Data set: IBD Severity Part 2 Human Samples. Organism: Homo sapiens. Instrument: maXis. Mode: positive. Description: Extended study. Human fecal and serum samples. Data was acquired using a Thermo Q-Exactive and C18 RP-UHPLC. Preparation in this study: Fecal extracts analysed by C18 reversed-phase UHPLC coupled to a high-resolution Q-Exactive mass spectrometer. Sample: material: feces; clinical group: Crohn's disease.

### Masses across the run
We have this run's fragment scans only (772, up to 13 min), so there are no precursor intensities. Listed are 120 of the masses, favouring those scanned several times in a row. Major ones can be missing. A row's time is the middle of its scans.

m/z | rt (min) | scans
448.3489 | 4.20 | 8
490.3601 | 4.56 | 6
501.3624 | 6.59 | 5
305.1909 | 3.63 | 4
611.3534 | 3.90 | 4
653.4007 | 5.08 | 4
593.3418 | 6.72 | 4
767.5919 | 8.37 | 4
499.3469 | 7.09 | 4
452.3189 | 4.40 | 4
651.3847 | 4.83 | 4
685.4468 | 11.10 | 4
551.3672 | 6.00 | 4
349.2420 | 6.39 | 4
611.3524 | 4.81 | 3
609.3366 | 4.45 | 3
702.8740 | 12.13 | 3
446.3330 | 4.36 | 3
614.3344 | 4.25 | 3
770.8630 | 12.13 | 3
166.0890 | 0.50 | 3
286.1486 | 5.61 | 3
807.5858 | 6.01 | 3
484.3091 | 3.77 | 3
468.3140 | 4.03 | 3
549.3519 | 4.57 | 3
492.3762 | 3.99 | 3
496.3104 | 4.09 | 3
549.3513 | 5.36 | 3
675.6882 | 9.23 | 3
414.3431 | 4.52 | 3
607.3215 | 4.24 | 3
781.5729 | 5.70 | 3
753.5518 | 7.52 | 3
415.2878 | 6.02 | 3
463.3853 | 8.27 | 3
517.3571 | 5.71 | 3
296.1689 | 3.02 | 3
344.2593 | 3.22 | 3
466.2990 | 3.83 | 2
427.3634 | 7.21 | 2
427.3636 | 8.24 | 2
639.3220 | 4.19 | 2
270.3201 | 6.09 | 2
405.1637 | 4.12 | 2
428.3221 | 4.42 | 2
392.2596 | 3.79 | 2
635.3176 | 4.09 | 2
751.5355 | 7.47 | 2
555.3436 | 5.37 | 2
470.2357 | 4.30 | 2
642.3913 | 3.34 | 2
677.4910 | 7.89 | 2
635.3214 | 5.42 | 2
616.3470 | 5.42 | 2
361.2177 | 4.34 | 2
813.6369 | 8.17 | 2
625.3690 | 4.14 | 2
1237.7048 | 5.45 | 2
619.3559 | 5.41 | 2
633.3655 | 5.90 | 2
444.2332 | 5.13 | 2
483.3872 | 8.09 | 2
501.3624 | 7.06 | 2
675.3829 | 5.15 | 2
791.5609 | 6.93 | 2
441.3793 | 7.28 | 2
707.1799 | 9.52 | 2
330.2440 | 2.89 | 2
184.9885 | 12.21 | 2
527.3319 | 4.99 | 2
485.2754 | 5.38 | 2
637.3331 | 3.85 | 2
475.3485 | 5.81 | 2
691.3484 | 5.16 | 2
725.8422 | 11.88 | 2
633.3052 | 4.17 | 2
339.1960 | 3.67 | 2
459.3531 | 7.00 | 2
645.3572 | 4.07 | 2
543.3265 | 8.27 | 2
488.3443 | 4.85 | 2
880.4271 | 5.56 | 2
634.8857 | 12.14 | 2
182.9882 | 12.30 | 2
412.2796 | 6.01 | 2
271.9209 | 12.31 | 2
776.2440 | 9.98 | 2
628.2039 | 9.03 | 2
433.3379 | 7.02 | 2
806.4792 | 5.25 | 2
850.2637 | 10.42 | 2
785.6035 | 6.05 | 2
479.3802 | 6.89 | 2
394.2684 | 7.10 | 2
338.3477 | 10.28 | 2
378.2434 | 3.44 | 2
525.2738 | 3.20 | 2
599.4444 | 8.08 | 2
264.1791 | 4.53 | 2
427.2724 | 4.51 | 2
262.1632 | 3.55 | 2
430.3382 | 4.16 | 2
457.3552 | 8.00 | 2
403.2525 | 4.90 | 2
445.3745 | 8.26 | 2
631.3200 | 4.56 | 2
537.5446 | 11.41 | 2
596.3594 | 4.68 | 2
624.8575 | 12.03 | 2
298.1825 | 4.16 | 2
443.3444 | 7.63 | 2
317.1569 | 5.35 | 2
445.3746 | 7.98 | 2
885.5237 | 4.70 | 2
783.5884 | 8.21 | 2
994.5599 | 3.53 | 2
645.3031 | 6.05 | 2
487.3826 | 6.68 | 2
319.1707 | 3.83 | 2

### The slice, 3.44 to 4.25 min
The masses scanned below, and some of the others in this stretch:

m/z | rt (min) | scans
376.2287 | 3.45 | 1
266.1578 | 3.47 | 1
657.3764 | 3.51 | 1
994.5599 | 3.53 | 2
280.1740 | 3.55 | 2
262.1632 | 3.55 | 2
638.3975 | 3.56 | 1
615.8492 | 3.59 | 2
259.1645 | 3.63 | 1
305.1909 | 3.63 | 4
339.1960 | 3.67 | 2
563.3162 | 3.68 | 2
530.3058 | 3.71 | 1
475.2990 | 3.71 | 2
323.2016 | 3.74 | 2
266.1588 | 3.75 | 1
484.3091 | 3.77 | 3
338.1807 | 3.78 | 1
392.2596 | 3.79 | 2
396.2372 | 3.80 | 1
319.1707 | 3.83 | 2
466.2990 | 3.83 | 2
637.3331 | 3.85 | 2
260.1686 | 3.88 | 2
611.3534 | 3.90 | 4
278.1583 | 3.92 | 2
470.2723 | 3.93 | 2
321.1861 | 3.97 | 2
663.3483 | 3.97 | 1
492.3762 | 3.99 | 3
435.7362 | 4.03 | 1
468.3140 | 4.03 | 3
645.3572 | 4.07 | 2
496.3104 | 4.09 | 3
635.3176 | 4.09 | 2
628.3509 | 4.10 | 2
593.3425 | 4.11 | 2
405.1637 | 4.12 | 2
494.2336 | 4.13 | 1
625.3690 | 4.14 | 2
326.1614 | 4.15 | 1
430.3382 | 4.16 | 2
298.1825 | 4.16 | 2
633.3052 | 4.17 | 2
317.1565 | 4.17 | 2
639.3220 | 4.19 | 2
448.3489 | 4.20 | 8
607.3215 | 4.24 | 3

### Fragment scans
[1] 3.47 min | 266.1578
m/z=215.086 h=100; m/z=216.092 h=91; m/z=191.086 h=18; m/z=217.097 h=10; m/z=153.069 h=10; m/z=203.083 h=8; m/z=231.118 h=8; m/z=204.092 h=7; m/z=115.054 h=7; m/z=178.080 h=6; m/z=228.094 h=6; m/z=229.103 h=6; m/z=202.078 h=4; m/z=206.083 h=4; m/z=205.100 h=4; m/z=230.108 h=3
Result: Tentative composition C18H20NO+. Estimated probability 0.67.
Peak assignments:
  m/z 231.118 C18H15+ (H2O + NH3 lost)
  m/z 203.083 C16H11+
  m/z 191.086 C15H11+ (C3H9NO lost)
  m/z 153.069 C12H9+ (C6H11NO lost)
  m/z 115.054 C9H7+ (C9H13NO lost)

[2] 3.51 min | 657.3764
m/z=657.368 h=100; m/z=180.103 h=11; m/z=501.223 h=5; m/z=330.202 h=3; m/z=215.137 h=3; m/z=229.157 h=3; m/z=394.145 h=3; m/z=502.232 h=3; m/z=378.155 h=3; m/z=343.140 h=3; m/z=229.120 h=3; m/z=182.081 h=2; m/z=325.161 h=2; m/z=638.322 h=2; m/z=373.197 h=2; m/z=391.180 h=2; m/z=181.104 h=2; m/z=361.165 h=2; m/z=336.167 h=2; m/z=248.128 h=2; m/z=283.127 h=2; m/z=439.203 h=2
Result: Tentative composition C28H58NaO15+. This ion alone may not settle the call.

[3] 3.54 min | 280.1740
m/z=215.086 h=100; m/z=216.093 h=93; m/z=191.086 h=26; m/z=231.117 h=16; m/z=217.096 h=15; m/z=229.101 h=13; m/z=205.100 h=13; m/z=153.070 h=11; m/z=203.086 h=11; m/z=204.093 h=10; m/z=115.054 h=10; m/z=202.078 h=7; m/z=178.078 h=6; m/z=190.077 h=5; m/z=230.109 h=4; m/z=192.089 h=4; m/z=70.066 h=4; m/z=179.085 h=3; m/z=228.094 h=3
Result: Tentative composition C19H22NO+. This ion alone may not settle the call. Estimated probability 0.54.
Peak assignments:
  m/z 231.117 C18H15+
  m/z 205.100 C16H13+ (C3H9NO lost)
  m/z 203.086 C16H11+
  m/z 191.086 C15H11+ (C4H11NO lost)
  m/z 153.070 C12H9+ (C7H13NO lost)
  m/z 115.054 C9H7+ (C10H15NO lost)

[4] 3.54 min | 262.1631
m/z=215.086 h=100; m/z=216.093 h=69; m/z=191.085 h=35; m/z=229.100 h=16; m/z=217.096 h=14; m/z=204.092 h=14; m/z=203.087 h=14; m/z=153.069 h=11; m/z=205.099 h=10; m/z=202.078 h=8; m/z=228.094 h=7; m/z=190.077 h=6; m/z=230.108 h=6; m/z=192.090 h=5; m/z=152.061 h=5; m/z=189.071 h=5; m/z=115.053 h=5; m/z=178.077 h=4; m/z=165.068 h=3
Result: Composition C19H20N+; not identified further. Estimated probability 1.00. Class: Dibenzocycloheptenes.
Peak assignments:
  m/z 205.099 C16H13+ (C3H7N lost)
  m/z 203.087 C16H11+ (C3H9N lost)
  m/z 191.085 C15H11+ (C4H9N lost)
  m/z 189.071 C15H9+ (C4H11N lost)
  m/z 153.069 C12H9+ (C7H11N lost)
  m/z 115.053 C9H7+ (C10H13N lost)

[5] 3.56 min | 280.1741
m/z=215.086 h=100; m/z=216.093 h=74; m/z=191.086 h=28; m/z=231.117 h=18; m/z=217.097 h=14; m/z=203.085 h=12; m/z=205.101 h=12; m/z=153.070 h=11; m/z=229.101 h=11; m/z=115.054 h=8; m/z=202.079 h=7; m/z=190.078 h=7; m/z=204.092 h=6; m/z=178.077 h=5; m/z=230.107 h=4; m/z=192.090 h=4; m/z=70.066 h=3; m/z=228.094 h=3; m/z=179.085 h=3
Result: Tentative composition C19H22NO+. This ion alone may not settle the call. Estimated probability 0.69.
Peak assignments:
  m/z 231.117 C18H15+
  m/z 205.101 C16H13+ (C3H9NO lost)
  m/z 203.085 C16H11+
  m/z 191.086 C15H11+ (C4H11NO lost)
  m/z 153.070 C12H9+ (C7H13NO lost)
  m/z 115.054 C9H7+ (C10H15NO lost)

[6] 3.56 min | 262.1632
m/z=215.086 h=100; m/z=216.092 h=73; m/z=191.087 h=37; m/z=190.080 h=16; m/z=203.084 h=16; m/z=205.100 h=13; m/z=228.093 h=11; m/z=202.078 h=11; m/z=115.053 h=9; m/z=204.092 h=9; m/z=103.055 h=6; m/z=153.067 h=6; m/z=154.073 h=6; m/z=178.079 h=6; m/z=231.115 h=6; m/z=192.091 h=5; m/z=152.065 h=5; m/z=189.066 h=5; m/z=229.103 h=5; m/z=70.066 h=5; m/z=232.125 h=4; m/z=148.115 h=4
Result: Composition C19H20N+; not identified further.

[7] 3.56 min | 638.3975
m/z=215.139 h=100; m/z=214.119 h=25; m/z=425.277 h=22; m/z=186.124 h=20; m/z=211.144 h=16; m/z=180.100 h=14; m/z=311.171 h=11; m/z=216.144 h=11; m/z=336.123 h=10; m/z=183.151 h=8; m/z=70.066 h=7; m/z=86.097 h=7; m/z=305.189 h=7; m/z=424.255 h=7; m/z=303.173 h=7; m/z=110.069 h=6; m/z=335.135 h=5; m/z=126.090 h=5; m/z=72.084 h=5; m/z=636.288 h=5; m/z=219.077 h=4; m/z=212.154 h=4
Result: Likely formula C30H51N7O8 ([M+H]+, ion C30H52N7O8+). A better scan would help confirm this. Estimated probability 0.74.
Peak assignments:
  m/z 424.255 C20H34N5O5+
  m/z 219.077 C11H11N2O3+
  m/z 211.144 C11H19N2O2+
  m/z 186.124 C8H16N3O2+
  m/z 126.090 C7H12NO+
  m/z 110.069 C5H8N3+
  m/z 86.097 C5H12N+
  m/z 70.066 C4H8N+

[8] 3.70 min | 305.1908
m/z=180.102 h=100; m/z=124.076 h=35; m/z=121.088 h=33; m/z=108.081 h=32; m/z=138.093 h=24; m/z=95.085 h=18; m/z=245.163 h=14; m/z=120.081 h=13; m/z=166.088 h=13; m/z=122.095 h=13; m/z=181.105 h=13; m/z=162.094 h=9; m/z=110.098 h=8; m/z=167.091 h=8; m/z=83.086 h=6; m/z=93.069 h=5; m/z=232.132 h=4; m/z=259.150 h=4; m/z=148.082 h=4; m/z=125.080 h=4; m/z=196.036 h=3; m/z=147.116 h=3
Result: Tentative composition C17H25N2O3+. Estimated probability 0.66.
Peak assignments:
  m/z 245.163 C15H21N2O+ (C2H4O2 lost)
  m/z 232.132 C14H18NO2+ (C3H7NO lost)
  m/z 180.102 C10H14NO2+ (C7H11NO lost)
  m/z 124.076 C7H10NO+ (C10H15NO2 lost)
  m/z 122.095 C8H12N+ (C9H13NO3 lost)
  m/z 120.081 C8H10N+ (C9H15NO3 lost)
  m/z 108.081 C7H10N+ (C10H15NO3 lost)
  m/z 95.085 C7H11+
  m/z 93.069 C7H9+
  m/z 83.086 C6H11+

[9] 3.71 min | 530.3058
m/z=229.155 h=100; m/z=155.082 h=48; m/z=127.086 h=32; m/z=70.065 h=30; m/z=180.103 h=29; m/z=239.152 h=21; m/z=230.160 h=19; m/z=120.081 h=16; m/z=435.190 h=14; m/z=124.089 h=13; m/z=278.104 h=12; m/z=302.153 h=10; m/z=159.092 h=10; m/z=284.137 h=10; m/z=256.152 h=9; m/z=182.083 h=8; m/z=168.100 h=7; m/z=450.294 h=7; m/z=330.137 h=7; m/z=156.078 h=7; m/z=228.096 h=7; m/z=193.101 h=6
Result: Tentative composition C27H40N5O6+. A better scan would help confirm this. Estimated probability 0.56.
Candidates for C27H39N5O6 [M+H]+, with the chance of each:
  0.27 CCC(C)C(NC(=O)C1CCCN1C(=O)C(Cc1ccccc1)NC(=O)C1CCCN1C(=O)CN)C(=O)O
  0.11 CC(C)CC(NC(=O)C1CCCN1C(=O)C(Cc1ccccc1)NC(=O)C1CCCN1C(=O)CN)C(=O)O
  0.62 none of these
Peak assignments:
  m/z 330.137 C12H20N5O6+
  m/z 284.137 C16H18N3O2+
  m/z 278.104 C15H12N5O+
  m/z 228.096 C9H14N3O4+
  m/z 193.101 C15H13+
  m/z 180.103 C10H14NO2+
  m/z 168.100 C9H14NO2+
  m/z 159.092 C10H11N2+
  m/z 156.078 C11H10N+
  m/z 155.082 C7H11N2O2+
  m/z 127.086 C6H11N2O+
  m/z 120.081 C8H10N+
  m/z 70.065 C4H8N+

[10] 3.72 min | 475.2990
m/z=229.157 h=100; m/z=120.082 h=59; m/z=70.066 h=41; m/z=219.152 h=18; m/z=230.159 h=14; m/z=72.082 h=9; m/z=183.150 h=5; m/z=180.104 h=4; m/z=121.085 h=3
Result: Composition C25H39N4O5+; not identified further. A better scan would help confirm this. Estimated probability 0.97.
Peak assignments:
  m/z 229.157 C16H21O+
  m/z 120.082 C8H10N+
  m/z 72.082 C4H10N+
  m/z 70.066 C4H8N+

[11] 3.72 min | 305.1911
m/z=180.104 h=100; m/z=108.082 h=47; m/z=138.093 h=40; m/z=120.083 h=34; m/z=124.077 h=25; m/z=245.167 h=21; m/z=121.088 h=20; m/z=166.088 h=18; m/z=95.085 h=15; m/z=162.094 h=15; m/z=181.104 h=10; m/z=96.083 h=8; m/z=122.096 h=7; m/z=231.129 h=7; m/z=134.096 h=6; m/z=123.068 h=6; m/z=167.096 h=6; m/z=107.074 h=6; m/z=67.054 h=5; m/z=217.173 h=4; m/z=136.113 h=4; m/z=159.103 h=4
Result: Tentative composition C17H25N2O3+.

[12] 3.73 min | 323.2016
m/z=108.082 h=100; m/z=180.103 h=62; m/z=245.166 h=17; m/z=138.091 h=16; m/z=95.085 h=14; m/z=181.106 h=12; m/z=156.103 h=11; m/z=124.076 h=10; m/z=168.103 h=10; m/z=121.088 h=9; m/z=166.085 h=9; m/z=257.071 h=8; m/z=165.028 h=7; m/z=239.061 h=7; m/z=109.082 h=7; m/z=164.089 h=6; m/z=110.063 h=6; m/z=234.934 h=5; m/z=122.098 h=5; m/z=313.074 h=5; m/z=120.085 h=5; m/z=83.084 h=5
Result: Tentative composition C17H27N2O4+. Estimated probability 0.64.
Peak assignments:
  m/z 245.166 C15H21N2O+ (C2H6O3 lost)
  m/z 166.085 C9H12NO2+ (C8H15NO2 lost)
  m/z 165.028 C7H5N2O3+ (C10H22O lost)
  m/z 164.089 C6H14NO4+ (C11H13N lost)
  m/z 156.103 C8H14NO2+ (C9H13NO2 lost)
  m/z 138.091 C8H12NO+ (C9H15NO3 lost)
  m/z 124.076 C7H10NO+ (C10H17NO3 lost)
  m/z 108.082 C7H10N+
  m/z 95.085 C7H11+
  m/z 83.084 C6H11+

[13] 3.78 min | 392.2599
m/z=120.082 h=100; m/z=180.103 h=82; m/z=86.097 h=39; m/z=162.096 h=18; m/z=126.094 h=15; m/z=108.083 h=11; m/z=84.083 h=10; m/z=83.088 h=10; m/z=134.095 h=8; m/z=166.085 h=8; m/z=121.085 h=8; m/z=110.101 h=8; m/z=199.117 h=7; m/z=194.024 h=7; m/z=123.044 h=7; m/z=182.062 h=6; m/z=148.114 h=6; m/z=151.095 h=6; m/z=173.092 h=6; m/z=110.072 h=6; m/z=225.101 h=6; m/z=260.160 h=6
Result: Likely formula C21H33N3O4 ([M+H]+, ion C21H34N3O4+). A better scan would help confirm this. Estimated probability 0.79.
Peak assignments:
  m/z 260.160 C11H22N3O4+ (C10H12 lost)
  m/z 180.103 C10H14NO2+
  m/z 173.092 C7H13N2O3+
  m/z 166.085 C9H12NO2+
  m/z 151.095 C6H15O4+
  m/z 134.095 C9H12N+
  m/z 123.044 C7H7O2+
  m/z 120.082 C8H10N+
  m/z 110.072 C5H8N3+
  m/z 86.097 C5H12N+

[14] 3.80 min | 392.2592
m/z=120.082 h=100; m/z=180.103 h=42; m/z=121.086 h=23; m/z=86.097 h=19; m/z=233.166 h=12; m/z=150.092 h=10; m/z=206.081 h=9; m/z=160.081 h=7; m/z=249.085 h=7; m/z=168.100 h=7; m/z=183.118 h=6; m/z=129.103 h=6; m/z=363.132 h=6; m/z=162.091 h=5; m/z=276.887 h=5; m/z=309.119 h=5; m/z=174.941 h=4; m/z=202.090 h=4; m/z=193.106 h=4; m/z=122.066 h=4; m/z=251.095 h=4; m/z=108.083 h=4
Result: Tentatively Phe-Leu-Ile, CCC(C)C(NC(=O)C(CC(C)C)NC(=O)C(N)Cc1ccccc1)C(=O)O or a related isomer (C21H33N3O4, [M+H]+). A better scan would help confirm this. Estimated probability 0.51.
Peak assignments:
  m/z 249.085 C12H13N2O4+ (C9H21N lost)
  m/z 233.166 C14H21N2O+ (C7H13NO3 lost)
  m/z 206.081 C11H12NO3+ (C10H22N2O lost)
  m/z 168.100 C9H14NO2+
  m/z 162.091 C10H12NO+
  m/z 150.092 C9H12NO+
  m/z 129.103 C6H13N2O+
  m/z 120.082 C8H10N+
  m/z 86.097 C5H12N+

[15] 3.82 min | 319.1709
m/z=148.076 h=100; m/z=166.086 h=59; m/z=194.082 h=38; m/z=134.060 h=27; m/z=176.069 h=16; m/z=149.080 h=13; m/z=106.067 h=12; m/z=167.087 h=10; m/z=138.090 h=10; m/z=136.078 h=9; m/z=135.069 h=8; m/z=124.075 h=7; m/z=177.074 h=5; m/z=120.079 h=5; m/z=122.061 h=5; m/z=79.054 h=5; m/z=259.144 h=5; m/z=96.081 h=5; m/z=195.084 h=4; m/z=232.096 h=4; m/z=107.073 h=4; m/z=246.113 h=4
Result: Likely formula C17H22N2O4 ([M+H]+, ion C17H23N2O4+). Estimated probability 0.86.
Peak assignments:
  m/z 259.144 C15H19N2O2+ (C2H4O2 lost)
  m/z 232.096 C13H14NO3+ (C4H9NO lost)
  m/z 194.082 C10H12NO3+ (C7H11NO lost)
  m/z 176.069 C10H10NO2+ (C7H13NO2 lost)
  m/z 166.086 C9H12NO2+ (C8H11NO2 lost)
  m/z 148.076 C9H10NO+ (C8H13NO3 lost)
  m/z 138.090 C8H12NO+ (C9H11NO3 lost)
  m/z 134.060 C8H8NO+ (C9H15NO3 lost)
  m/z 124.075 C7H10NO+ (C10H13NO3 lost)
  m/z 122.061 C7H8NO+ (C10H15NO3 lost)
  m/z 120.079 C8H10N+ (C9H13NO4 lost)
  m/z 96.081 C6H10N+
  m/z 79.054 C6H7+

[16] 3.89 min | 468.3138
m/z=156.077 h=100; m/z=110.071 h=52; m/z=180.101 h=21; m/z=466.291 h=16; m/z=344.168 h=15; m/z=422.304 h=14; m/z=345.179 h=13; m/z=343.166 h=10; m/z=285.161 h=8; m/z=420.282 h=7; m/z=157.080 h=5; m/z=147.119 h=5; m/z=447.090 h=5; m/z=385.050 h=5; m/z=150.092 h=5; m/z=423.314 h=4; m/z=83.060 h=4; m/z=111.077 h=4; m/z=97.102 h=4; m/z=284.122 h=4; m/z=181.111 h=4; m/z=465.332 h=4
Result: Tentative composition C24H42N3O6+. A better scan would help confirm this. Estimated probability 0.70.
Peak assignments:
  m/z 422.304 C23H40N3O4+ (CH2O2 lost)
  m/z 420.282 C23H38N3O4+ (CH4O2 lost)
  m/z 284.122 C12H18N3O5+ (C12H24O lost)
  m/z 180.101 C10H14NO2+
  m/z 150.092 C9H12NO+
  m/z 110.071 C5H8N3+
  m/z 97.102 C7H13+
  m/z 83.060 C4H7N2+

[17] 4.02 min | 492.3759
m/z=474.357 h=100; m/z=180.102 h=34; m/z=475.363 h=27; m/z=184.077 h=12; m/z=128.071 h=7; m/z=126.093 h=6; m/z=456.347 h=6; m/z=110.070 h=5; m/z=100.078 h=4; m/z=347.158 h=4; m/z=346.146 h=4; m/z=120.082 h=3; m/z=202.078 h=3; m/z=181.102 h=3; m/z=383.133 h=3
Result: Tentative composition C29H50NO5+. A better scan would help confirm this. Estimated probability 0.63.
Peak assignments:
  m/z 474.357 C29H48NO4+ (H2O lost)
  m/z 456.347 C29H46NO3+ (2 H2O lost)
  m/z 184.077 C12H10NO+
  m/z 180.102 C10H14NO2+
  m/z 128.071 C6H10NO2+

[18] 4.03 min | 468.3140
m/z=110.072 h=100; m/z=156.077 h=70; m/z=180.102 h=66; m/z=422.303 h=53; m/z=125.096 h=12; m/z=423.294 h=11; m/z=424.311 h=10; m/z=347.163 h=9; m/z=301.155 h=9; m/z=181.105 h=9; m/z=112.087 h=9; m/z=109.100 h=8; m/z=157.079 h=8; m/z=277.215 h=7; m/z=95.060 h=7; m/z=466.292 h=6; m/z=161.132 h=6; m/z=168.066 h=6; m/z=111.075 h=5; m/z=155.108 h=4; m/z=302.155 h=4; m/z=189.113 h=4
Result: Tentative composition C24H42N3O6+. Estimated probability 0.77.
Peak assignments:
  m/z 424.311 C23H42N3O4+ (CO2 lost)
  m/z 422.303 C23H40N3O4+ (CH2O2 lost)
  m/z 302.155 C14H24NO6+ (C10H18N2 lost)
  m/z 277.215 C18H29O2+ (C6H13N3O4 lost)
  m/z 180.102 C10H14NO2+
  m/z 168.066 C8H10NO3+
  m/z 161.132 C12H17+
  m/z 125.096 C8H13O+
  m/z 112.087 C5H10N3+
  m/z 110.072 C5H8N3+
  m/z 109.100 C8H13+
  m/z 95.060 C5H7N2+

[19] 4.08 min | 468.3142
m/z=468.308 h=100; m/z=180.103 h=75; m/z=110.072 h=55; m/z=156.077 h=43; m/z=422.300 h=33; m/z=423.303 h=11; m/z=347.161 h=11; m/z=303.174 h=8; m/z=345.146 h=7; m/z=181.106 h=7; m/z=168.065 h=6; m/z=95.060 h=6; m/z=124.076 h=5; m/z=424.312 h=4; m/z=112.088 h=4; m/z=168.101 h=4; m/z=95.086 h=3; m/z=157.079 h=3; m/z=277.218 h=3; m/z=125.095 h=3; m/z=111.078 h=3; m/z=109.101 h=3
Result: Tentative composition C24H42N3O6+. Estimated probability 0.77.
Peak assignments:
  m/z 468.308 C24H42N3O6+ precursor
  m/z 424.312 C23H42N3O4+ (CO2 lost)
  m/z 422.300 C23H40N3O4+ (CH2O2 lost)
  m/z 277.218 C18H29O2+ (C6H13N3O4 lost)
  m/z 180.103 C10H14NO2+
  m/z 168.101 C9H14NO2+
  m/z 168.065 C8H10NO3+
  m/z 156.077 C6H10N3O2+
  m/z 124.076 C7H10NO+
  m/z 110.072 C5H8N3+
  m/z 95.086 C7H11+
  m/z 95.060 C5H7N2+

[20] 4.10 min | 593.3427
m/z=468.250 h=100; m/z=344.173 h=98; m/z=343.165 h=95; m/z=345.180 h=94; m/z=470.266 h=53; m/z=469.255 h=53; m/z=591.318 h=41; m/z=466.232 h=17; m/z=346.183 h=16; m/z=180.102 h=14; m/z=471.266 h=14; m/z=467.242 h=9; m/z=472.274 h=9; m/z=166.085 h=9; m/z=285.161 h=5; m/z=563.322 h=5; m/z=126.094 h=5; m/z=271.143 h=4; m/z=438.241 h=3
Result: Likely formula C33H44N4O6 ([M+H]+, ion C33H45N4O6+). Estimated probability 0.86.
Candidates for C33H44N4O6 [M+H]+, with the chance of each:
  0.12 CCC1=C(C)C(=O)NC1CC1=NC(=Cc2[nH]c(CC3NC(=O)C(CC)C3C)c(C)c2CCC(=O)O)C(CCC(=O)O)=C1C (in silico)
  0.04 CCC=C(C)C(Cc1[nH]c(C=C2N=C(CC3NC(=O)C(C)=C3CC)C(C)=C2CCC(=O)O)c(CCC(=O)O)c1C)NC=O
  0.84 none of these
Peak assignments:
  m/z 563.322 C32H43N4O5+ (CH2O lost)
  m/z 472.274 C26H38N3O5+ (C7H7NO lost)
  m/z 469.255 C28H37O6+ (C5H8N4 lost)
  m/z 467.242 C28H35O6+ (C5H10N4 lost)
  m/z 344.173 C22H22N3O+
  m/z 180.102 C10H14NO2+
  m/z 166.085 C9H12NO2+

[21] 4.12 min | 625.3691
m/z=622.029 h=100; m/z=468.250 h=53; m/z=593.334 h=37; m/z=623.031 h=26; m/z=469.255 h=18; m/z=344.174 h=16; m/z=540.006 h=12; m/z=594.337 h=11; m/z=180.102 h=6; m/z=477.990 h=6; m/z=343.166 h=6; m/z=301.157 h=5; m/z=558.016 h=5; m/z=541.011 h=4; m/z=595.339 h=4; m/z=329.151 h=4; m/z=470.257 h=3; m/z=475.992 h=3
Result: Likely formula C34H48N4O7 ([M+H]+, ion C34H49N4O7+). Much of the strong signal is not assigned to this ion.

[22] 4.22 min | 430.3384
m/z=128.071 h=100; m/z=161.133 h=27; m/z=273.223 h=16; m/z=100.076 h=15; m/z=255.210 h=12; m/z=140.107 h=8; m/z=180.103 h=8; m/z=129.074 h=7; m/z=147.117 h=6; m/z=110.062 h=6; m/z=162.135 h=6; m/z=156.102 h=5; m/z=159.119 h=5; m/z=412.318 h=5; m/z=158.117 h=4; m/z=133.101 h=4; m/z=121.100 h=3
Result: Tentative composition C27H44NO3+. A better scan would help confirm this. Estimated probability 0.75.
Peak assignments:
  m/z 412.318 C27H42NO2+ (H2O lost)
  m/z 273.223 C19H29O+ (C8H15NO2 lost)
  m/z 255.210 C19H27+ (C8H17NO3 lost)
  m/z 161.133 C12H17+
  m/z 158.117 C8H16NO2+
  m/z 156.102 C8H14NO2+
  m/z 147.117 C11H15+
  m/z 140.107 C8H14NO+
  m/z 128.071 C6H10NO2+
  m/z 100.076 C5H10NO+

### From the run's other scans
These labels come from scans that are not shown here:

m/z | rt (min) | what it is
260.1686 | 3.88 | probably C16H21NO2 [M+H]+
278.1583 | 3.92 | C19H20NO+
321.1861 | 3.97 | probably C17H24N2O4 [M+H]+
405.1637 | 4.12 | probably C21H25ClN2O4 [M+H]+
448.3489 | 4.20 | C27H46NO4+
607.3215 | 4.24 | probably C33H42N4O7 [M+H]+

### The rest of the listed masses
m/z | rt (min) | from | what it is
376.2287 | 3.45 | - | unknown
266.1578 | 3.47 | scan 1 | tentatively C18H20NO+
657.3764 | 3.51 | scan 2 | tentatively C28H58NaO15+
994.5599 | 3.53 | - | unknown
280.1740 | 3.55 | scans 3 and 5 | tentatively C19H22NO+
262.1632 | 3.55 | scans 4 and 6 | C19H20N+
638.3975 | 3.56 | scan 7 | probably C30H51N7O8 [M+H]+
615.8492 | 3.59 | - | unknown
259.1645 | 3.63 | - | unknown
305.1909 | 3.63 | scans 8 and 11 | tentatively C17H25N2O3+
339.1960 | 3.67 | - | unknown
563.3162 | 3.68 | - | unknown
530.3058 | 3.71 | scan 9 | tentatively C27H40N5O6+
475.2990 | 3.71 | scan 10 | probably C25H39N4O5+
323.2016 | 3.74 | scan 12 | tentatively C17H27N2O4+
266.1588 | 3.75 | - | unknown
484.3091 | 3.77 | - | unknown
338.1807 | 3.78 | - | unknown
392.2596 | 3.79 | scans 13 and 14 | tentatively Phe-Leu-Ile or an isomer, C21H33N3O4 [M+H]+
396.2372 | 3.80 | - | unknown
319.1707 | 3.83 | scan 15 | probably C17H22N2O4 [M+H]+
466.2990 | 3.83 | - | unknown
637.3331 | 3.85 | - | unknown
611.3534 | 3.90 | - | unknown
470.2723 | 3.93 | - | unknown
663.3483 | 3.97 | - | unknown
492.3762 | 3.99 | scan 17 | tentatively C29H50NO5+
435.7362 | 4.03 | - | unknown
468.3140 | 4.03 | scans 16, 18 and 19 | tentatively C24H42N3O6+
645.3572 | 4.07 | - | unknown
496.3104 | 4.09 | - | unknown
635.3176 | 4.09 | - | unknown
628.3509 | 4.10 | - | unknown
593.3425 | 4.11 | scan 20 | probably C33H44N4O6 [M+H]+
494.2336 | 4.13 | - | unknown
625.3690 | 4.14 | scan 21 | probably C34H48N4O7 [M+H]+ (the spectrum may be mixed)
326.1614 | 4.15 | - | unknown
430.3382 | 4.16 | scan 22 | tentatively C27H44NO3+
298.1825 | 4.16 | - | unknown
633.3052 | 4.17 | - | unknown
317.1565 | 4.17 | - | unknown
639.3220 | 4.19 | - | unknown